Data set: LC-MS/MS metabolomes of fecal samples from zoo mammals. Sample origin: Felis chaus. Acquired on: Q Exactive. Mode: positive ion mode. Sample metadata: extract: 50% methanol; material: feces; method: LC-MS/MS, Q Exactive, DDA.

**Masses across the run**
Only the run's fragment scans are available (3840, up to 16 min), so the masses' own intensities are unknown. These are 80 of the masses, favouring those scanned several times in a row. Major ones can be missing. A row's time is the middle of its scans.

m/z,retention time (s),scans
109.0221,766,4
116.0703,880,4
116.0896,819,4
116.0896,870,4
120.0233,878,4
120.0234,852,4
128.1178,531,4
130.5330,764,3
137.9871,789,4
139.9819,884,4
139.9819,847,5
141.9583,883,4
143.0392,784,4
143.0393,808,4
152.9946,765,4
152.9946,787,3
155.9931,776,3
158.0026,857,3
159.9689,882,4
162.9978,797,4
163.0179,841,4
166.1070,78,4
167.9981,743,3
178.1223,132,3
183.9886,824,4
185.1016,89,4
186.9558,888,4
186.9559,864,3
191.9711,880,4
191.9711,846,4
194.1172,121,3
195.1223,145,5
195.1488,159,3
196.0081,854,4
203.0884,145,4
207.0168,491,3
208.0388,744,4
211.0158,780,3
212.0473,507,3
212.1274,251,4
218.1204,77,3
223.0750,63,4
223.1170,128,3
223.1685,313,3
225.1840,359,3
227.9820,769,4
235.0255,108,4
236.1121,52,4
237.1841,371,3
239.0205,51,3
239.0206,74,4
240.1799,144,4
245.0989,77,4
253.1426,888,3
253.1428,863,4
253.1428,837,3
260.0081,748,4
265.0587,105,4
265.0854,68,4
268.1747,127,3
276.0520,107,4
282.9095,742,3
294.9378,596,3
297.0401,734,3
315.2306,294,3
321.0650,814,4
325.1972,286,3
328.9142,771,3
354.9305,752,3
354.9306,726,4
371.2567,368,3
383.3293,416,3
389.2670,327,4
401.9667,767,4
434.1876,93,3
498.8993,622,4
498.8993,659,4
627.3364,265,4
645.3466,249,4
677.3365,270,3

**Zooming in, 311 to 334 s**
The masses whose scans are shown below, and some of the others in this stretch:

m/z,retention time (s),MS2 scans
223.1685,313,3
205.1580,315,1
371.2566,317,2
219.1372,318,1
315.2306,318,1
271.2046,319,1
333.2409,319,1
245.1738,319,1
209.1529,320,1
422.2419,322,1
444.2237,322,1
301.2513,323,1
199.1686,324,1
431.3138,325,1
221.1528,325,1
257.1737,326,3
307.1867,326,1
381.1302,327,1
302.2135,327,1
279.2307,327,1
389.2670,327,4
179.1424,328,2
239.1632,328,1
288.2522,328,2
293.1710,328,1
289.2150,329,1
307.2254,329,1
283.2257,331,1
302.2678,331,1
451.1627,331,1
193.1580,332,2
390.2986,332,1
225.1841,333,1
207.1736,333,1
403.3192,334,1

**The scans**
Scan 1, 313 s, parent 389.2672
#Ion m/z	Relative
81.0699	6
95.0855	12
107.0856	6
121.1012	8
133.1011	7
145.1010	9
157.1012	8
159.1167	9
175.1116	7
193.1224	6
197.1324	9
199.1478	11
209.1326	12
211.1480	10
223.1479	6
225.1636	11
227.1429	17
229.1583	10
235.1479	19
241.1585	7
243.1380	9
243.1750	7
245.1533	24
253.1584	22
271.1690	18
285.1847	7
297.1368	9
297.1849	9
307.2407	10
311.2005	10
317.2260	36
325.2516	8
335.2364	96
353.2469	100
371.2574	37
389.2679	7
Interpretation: The ion is C24H37O4+. Confidence 1.00. Likely class: Steroids and steroid derivatives.
Assigned peaks: 389.2679 = precursor; 371.2574 = C24H35O3+; 353.2469 = C24H33O2+; 335.2364 = C24H31O+; 325.2516 = C23H33O+; 317.2260 = C24H29+; 311.2005 = C21H27O2+; 285.1847 = C19H25O2+; 271.1690 = C18H23O2+; 245.1533 = C16H21O2+; 243.1750 = C17H23O+; 243.1380 = C16H19O2+; 241.1585 = C17H21O+; 229.1583 = C16H21O+; 227.1429 = C16H19O+; 225.1636 = C17H21+; 211.1480 = C16H19+; 209.1326 = C16H17+; 199.1478 = C15H19+; 197.1324 = C15H17+; 193.1224 = C12H17O2+; 175.1116 = C12H15O+; 159.1167 = C12H15+; 157.1012 = C12H13+; 145.1010 = C11H13+; 133.1011 = C10H13+; 121.1012 = C9H13+; 107.0856 = C8H11+; 95.0855 = C7H11+; 81.0699 = C6H9+

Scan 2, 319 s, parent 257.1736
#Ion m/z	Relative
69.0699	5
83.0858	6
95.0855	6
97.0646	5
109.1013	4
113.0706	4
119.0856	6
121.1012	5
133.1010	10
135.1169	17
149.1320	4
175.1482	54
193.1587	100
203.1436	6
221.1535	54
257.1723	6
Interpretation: The ion is C14H25O4+. Confidence 1.00. Likely class: Fatty Acyls.
Assigned peaks: 257.1723 = precursor; 221.1535 = C14H21O2+; 203.1436 = C14H19O+; 193.1587 = C13H21O+; 175.1482 = C13H19+; 149.1320 = C11H17+; 135.1169 = C10H15+; 133.1010 = C10H13+; 121.1012 = C9H13+; 119.0856 = C9H11+; 109.1013 = C8H13+; 97.0646 = C6H9O+; 95.0855 = C7H11+; 83.0858 = C6H11+; 69.0699 = C5H9+

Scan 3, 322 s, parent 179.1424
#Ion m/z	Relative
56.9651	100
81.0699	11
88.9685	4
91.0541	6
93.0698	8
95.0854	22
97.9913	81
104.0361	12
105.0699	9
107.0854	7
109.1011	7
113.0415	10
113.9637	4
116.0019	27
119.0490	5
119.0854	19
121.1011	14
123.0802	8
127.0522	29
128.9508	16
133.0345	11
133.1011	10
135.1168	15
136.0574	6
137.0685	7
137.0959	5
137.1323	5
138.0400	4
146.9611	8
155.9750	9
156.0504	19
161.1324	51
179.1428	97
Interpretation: The ion is C12H19O+. Some main peaks are unassigned, so the spectrum may be mixed.

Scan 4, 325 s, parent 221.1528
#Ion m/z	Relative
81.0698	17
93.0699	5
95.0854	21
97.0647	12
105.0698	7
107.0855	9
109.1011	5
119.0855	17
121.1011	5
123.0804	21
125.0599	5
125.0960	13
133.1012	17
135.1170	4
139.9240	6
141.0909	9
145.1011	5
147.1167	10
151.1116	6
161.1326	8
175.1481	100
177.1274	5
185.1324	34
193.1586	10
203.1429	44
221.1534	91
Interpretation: The ion is C14H21O2+. Confidence 1.00.
Assigned peaks: 221.1534 = precursor; 203.1429 = C14H19O+; 193.1586 = C13H21O+; 185.1324 = C14H17+; 177.1274 = C12H17O+; 175.1481 = C13H19+; 161.1326 = C12H17+; 151.1116 = C10H15O+; 147.1167 = C11H15+; 145.1011 = C11H13+; 141.0909 = C8H13O2+; 135.1170 = C10H15+; 133.1012 = C10H13+; 125.0960 = C8H13O+; 125.0599 = C7H9O2+; 123.0804 = C8H11O+; 121.1011 = C9H13+; 119.0855 = C9H11+; 109.1011 = C8H13+; 107.0855 = C8H11+; 105.0698 = C8H9+; 97.0647 = C6H9O+; 95.0854 = C7H11+; 93.0699 = C7H9+; 81.0698 = C6H9+

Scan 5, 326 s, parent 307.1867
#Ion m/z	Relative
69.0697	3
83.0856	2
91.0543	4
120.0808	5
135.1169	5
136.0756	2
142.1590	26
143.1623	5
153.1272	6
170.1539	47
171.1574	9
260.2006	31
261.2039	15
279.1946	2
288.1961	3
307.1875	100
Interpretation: Fragments with one fitting formula: 170.1539 C10H20NO+, 153.1272 C10H17O+, 142.1590 C9H20N+, 135.1169 C10H15+, 91.0543 C7H7+, 69.0697 C5H9+.

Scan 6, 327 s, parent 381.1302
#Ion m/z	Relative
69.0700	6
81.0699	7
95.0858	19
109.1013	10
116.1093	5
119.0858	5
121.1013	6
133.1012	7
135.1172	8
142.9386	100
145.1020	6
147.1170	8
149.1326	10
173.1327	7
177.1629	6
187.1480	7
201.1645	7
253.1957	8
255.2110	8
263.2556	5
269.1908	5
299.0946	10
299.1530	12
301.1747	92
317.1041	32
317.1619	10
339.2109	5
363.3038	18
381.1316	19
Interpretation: Best ion formula, uncertain: C17H30ClO3S2+. Confidence 0.61.
Assigned peaks: 381.1316 = precursor; 301.1747 = C17H30ClS+; 201.1645 = C15H21+; 187.1480 = C14H19+; 177.1629 = C13H21+; 173.1327 = C13H17+; 149.1326 = C11H17+; 147.1170 = C11H15+; 145.1020 = C11H13+; 142.9386 = C2H4ClOS2+; 135.1172 = C10H15+; 133.1012 = C10H13+; 121.1013 = C9H13+; 119.0858 = C9H11+; 109.1013 = C8H13+; 95.0858 = C7H11+; 81.0699 = C6H9+; 69.0700 = C5H9+

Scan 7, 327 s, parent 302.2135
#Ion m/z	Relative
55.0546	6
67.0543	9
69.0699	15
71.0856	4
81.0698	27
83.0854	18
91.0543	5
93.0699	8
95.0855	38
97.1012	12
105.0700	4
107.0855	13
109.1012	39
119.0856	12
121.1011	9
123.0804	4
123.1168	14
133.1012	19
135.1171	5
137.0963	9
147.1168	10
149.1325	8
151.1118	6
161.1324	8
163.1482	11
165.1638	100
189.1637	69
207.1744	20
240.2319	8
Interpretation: Best ion formula, uncertain: C16H32NO2S+. Confidence 0.81.
Assigned peaks: 240.2319 = C15H30NO+; 207.1744 = C14H23O+; 189.1637 = C14H21+; 165.1638 = C12H21+; 163.1482 = C12H19+; 161.1324 = C12H17+; 151.1118 = C10H15O+; 149.1325 = C11H17+; 147.1168 = C11H15+; 137.0963 = C9H13O+; 135.1171 = C10H15+; 133.1012 = C10H13+; 123.1168 = C9H15+; 123.0804 = C8H11O+; 121.1011 = C9H13+; 119.0856 = C9H11+; 109.1012 = C8H13+; 107.0855 = C8H11+; 105.0700 = C8H9+; 97.1012 = C7H13+; 95.0855 = C7H11+; 93.0699 = C7H9+; 91.0543 = C7H7+; 83.0854 = C6H11+; 81.0698 = C6H9+; 71.0856 = C5H11+; 69.0699 = C5H9+; 67.0543 = C5H7+; 55.0546 = C4H7+

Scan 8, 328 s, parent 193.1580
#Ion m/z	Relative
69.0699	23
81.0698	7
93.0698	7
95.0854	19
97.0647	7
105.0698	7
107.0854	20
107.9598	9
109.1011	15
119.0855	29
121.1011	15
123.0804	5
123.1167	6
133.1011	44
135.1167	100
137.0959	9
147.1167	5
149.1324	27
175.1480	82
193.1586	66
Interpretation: The ion is C13H21O+. Confidence 1.00.
Assigned peaks: 193.1586 = precursor; 175.1480 = C13H19+; 149.1324 = C11H17+; 147.1167 = C11H15+; 137.0959 = C9H13O+; 135.1167 = C10H15+; 133.1011 = C10H13+; 123.1167 = C9H15+; 123.0804 = C8H11O+; 121.1011 = C9H13+; 119.0855 = C9H11+; 109.1011 = C8H13+; 107.0854 = C8H11+; 105.0698 = C8H9+; 97.0647 = C6H9O+; 95.0854 = C7H11+; 93.0698 = C7H9+; 81.0698 = C6H9+; 69.0699 = C5H9+

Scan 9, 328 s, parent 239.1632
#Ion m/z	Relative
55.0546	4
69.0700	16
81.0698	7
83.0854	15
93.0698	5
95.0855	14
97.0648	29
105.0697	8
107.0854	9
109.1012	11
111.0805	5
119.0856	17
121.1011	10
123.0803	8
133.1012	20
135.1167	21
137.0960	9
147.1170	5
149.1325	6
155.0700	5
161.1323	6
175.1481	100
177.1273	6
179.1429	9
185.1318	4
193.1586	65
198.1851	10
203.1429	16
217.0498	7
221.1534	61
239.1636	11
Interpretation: C14H23O3+; most likely C14H22O3 as [M+H]+. No structure assigned. Confidence 0.72.
Assigned peaks: 239.1636 = precursor; 221.1534 = C14H21O2+; 203.1429 = C14H19O+; 193.1586 = C13H21O+; 185.1318 = C14H17+; 179.1429 = C12H19O+; 177.1273 = C12H17O+; 175.1481 = C13H19+; 161.1323 = C12H17+; 155.0700 = C8H11O3+; 149.1325 = C11H17+; 147.1170 = C11H15+; 137.0960 = C9H13O+; 135.1167 = C10H15+; 133.1012 = C10H13+; 123.0803 = C8H11O+; 121.1011 = C9H13+; 119.0856 = C9H11+; 111.0805 = C7H11O+; 109.1012 = C8H13+; 107.0854 = C8H11+; 105.0697 = C8H9+; 97.0648 = C6H9O+; 95.0855 = C7H11+; 93.0698 = C7H9+; 83.0854 = C6H11+; 81.0698 = C6H9+; 69.0700 = C5H9+; 55.0546 = C4H7+

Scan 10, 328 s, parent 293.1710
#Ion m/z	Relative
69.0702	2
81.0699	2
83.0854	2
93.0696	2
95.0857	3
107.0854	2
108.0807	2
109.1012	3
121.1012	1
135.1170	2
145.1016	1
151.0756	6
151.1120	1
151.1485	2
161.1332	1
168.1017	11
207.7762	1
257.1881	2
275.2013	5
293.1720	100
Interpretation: Best ion formula, uncertain: C15H26NaO4+. Confidence 0.74.
Assigned peaks: 293.1720 = precursor; 161.1332 = C12H17+; 151.1485 = C11H19+; 151.1120 = C10H15O+; 151.0756 = C9H11O2+; 145.1016 = C11H13+; 135.1170 = C10H15+; 121.1012 = C9H13+; 109.1012 = C8H13+; 107.0854 = C8H11+; 95.0857 = C7H11+; 93.0696 = C7H9+; 83.0854 = C6H11+; 81.0699 = C6H9+; 69.0702 = C5H9+

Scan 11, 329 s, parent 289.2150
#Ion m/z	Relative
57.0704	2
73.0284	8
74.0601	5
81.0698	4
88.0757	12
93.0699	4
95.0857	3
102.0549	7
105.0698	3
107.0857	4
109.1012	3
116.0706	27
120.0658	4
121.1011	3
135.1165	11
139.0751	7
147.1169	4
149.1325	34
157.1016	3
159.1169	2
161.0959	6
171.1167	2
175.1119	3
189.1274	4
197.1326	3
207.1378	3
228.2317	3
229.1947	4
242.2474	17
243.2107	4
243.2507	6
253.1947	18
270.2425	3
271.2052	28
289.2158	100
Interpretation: The ion is C19H29O2+. Confidence 1.00.
Assigned peaks: 289.2158 = precursor; 271.2052 = C19H27O+; 253.1947 = C19H25+; 243.2107 = C18H27+; 229.1947 = C17H25+; 207.1378 = C13H19O2+; 189.1274 = C13H17O+; 175.1119 = C12H15O+; 171.1167 = C13H15+; 161.0959 = C11H13O+; 159.1169 = C12H15+; 157.1016 = C12H13+; 149.1325 = C11H17+; 147.1169 = C11H15+; 139.0751 = C8H11O2+; 135.1165 = C10H15+; 121.1011 = C9H13+; 109.1012 = C8H13+; 107.0857 = C8H11+; 105.0698 = C8H9+; 95.0857 = C7H11+; 93.0699 = C7H9+; 81.0698 = C6H9+; 73.0284 = C3H5O2+; 57.0704 = C4H9+
Ranked candidates for C19H28O2 [M+H]+: CC12CCCC1C1CCC3=CC(=O)C(O)CC3(C)C1CC2 (0.19); CC12CCC3C(CCC4CCCCC43C)C1CC(=O)C2=O (0.08); CC12CCCC1C1CCC3CCC(=O)C(=O)C3(C)C1CC2 (0.05); other (0.68)

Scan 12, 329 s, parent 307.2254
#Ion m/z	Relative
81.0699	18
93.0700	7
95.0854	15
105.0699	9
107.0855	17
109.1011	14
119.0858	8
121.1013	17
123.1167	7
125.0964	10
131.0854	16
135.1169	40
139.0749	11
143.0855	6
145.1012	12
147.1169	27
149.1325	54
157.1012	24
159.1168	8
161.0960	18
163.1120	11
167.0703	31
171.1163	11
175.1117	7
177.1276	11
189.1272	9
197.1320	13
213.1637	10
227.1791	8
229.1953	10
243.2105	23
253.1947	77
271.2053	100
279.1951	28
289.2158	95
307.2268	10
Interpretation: C19H31O3+; most likely C19H30O3 as [M+H]+. No structure assigned. Confidence 0.89.
Assigned peaks: 307.2268 = precursor; 289.2158 = C19H29O2+; 279.1951 = C17H27O3+; 271.2053 = C19H27O+; 253.1947 = C19H25+; 243.2105 = C18H27+; 229.1953 = C17H25+; 227.1791 = C17H23+; 213.1637 = C16H21+; 189.1272 = C13H17O+; 177.1276 = C12H17O+; 175.1117 = C12H15O+; 167.0703 = C9H11O3+; 163.1120 = C11H15O+; 161.0960 = C11H13O+; 159.1168 = C12H15+; 157.1012 = C12H13+; 149.1325 = C11H17+; 147.1169 = C11H15+; 145.1012 = C11H13+; 143.0855 = C11H11+; 139.0749 = C8H11O2+; 135.1169 = C10H15+; 131.0854 = C10H11+; 125.0964 = C8H13O+; 123.1167 = C9H15+; 121.1013 = C9H13+; 119.0858 = C9H11+; 109.1011 = C8H13+; 107.0855 = C8H11+; 105.0699 = C8H9+; 95.0854 = C7H11+; 93.0700 = C7H9+; 81.0699 = C6H9+

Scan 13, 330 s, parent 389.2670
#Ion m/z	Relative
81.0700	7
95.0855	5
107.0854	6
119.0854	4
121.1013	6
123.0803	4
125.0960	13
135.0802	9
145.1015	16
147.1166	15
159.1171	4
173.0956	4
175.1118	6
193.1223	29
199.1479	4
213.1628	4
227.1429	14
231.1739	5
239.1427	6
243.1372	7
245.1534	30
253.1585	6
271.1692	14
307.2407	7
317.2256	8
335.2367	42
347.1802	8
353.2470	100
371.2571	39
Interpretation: The ion is C24H37O4+. Confidence 1.00. Likely class: Steroids and steroid derivatives.
Assigned peaks: 371.2571 = C24H35O3+; 353.2470 = C24H33O2+; 335.2367 = C24H31O+; 317.2256 = C24H29+; 271.1692 = C18H23O2+; 245.1534 = C16H21O2+; 243.1372 = C16H19O2+; 231.1739 = C16H23O+; 227.1429 = C16H19O+; 213.1628 = C16H21+; 199.1479 = C15H19+; 193.1223 = C12H17O2+; 175.1118 = C12H15O+; 173.0956 = C12H13O+; 159.1171 = C12H15+; 147.1166 = C11H15+; 145.1015 = C11H13+; 135.0802 = C9H11O+; 125.0960 = C8H13O+; 123.0803 = C8H11O+; 121.1013 = C9H13+; 119.0854 = C9H11+; 107.0854 = C8H11+; 95.0855 = C7H11+; 81.0700 = C6H9+

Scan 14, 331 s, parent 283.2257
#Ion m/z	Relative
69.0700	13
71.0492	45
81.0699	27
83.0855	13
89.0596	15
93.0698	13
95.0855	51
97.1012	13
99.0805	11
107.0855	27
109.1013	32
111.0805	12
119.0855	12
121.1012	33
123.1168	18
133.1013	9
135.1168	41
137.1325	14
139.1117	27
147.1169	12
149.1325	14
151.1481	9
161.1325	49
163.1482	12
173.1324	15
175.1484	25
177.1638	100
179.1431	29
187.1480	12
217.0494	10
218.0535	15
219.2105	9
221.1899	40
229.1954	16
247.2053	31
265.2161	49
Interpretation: The ion is C17H31O3+. Confidence 0.94.
Assigned peaks: 265.2161 = C17H29O2+; 247.2053 = C17H27O+; 229.1954 = C17H25+; 221.1899 = C15H25O+; 219.2105 = C16H27+; 187.1480 = C14H19+; 179.1431 = C12H19O+; 177.1638 = C13H21+; 163.1482 = C12H19+; 151.1481 = C11H19+; 149.1325 = C11H17+; 147.1169 = C11H15+; 139.1117 = C9H15O+; 137.1325 = C10H17+; 135.1168 = C10H15+; 133.1013 = C10H13+; 123.1168 = C9H15+; 121.1012 = C9H13+; 119.0855 = C9H11+; 111.0805 = C7H11O+; 109.1013 = C8H13+; 107.0855 = C8H11+; 99.0805 = C6H11O+; 97.1012 = C7H13+; 95.0855 = C7H11+; 93.0698 = C7H9+; 83.0855 = C6H11+; 81.0699 = C6H9+; 71.0492 = C4H7O+; 69.0700 = C5H9+

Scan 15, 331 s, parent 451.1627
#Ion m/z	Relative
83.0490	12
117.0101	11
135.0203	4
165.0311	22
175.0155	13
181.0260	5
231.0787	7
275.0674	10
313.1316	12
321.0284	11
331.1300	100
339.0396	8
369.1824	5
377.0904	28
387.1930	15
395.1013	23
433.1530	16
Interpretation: Losses from the precursor: H2O to 433.1530, C4H8 to 395.1013. Formula candidates: C19H33O8P2+ 0.83; C24H29NaO5P+ 0.12. The first would be C19H32O8P2 as [M+H]+. Assuming C19H33O8P2+: assigned ions: 433.1530 C19H31O7P2+, 395.1013 C15H25O8P2+, 377.0904 C15H23O7P2+, 369.1824 C19H30O5P+, 339.0396 C11H17O8P2+, 321.0284 C11H15O7P2+, 231.0787 C10H16O4P+, 181.0260 C5H10O5P+, 175.0155 C6H8O4P+, 165.0311 C5H10O4P+, 135.0203 C4H8O3P+, 83.0490 C5H7O+.

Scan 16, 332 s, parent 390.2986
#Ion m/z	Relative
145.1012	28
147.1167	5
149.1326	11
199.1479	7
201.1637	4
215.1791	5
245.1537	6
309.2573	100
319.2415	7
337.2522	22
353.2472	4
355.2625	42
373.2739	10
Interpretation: The ion is C24H40NO3+. Confidence 0.98.
Assigned peaks: 373.2739 = C24H37O3+; 355.2625 = C24H35O2+; 337.2522 = C24H33O+; 319.2415 = C24H31+; 309.2573 = C23H33+; 245.1537 = C16H21O2+; 215.1791 = C16H23+; 201.1637 = C15H21+; 199.1479 = C15H19+; 149.1326 = C11H17+; 147.1167 = C11H15+; 145.1012 = C11H13+
Ranked candidates: CC(CCC(=O)O)C1CCC2C3=CCC4CCCCC4(C)C3CC(=O)C21C as [M+NH4]+ (in silico) (0.07); CC(CCC(=O)O)C1CCC2C3CCC4CC(N)CCC4(C)C3CC(=O)C12C as [M+H]+ (in silico) (0.03); other (0.90)

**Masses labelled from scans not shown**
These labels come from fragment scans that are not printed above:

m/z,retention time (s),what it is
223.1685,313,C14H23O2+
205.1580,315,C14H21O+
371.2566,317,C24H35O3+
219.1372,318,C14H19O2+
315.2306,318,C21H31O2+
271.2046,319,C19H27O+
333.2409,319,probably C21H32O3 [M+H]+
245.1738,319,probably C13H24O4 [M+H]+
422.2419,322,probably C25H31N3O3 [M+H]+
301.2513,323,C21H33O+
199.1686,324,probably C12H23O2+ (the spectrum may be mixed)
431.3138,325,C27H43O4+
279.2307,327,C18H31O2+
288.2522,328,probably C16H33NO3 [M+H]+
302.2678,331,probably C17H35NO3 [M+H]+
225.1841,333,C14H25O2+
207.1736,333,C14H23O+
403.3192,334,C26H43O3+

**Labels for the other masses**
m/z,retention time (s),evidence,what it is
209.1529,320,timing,probably [M+H-2H2O]+ of the molecule that gives 245.1738 (C13H24O4)
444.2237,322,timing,probably [M+Na]+ of the molecule that gives 422.2419 (C25H31N3O3)
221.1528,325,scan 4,C14H21O2+
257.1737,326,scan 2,C14H25O4+
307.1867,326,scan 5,not assigned
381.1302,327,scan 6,tentatively C17H30ClO3S2+
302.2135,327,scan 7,tentatively C16H32NO2S+
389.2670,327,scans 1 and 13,C24H37O4+
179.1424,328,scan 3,probably C12H19O+ (the spectrum may be mixed)
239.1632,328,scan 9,probably C14H22O3 [M+H]+
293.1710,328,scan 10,tentatively C15H26NaO4+
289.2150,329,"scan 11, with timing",probably [M+H-H2O]+ of the molecule that gives 307.2254 (C19H30O3)
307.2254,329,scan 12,probably C19H30O3 [M+H]+
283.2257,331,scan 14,C17H31O3+
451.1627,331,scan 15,not assigned
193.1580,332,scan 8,C13H21O+
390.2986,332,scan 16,C24H40NO3+

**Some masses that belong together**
- At 319 s, 2 masses probably come from one molecule, C13H24O4: 245.1738 [M+H]+ and 209.1529 [M+H-2H2O]+.
- At 322 s, 2 masses probably come from one molecule, C25H31N3O3: 422.2419 [M+H]+ and 444.2237 [M+Na]+.
- At 329 s, 2 masses probably come from one molecule, C19H30O3: 307.2254 [M+H]+ and 289.2150 [M+H-H2O]+.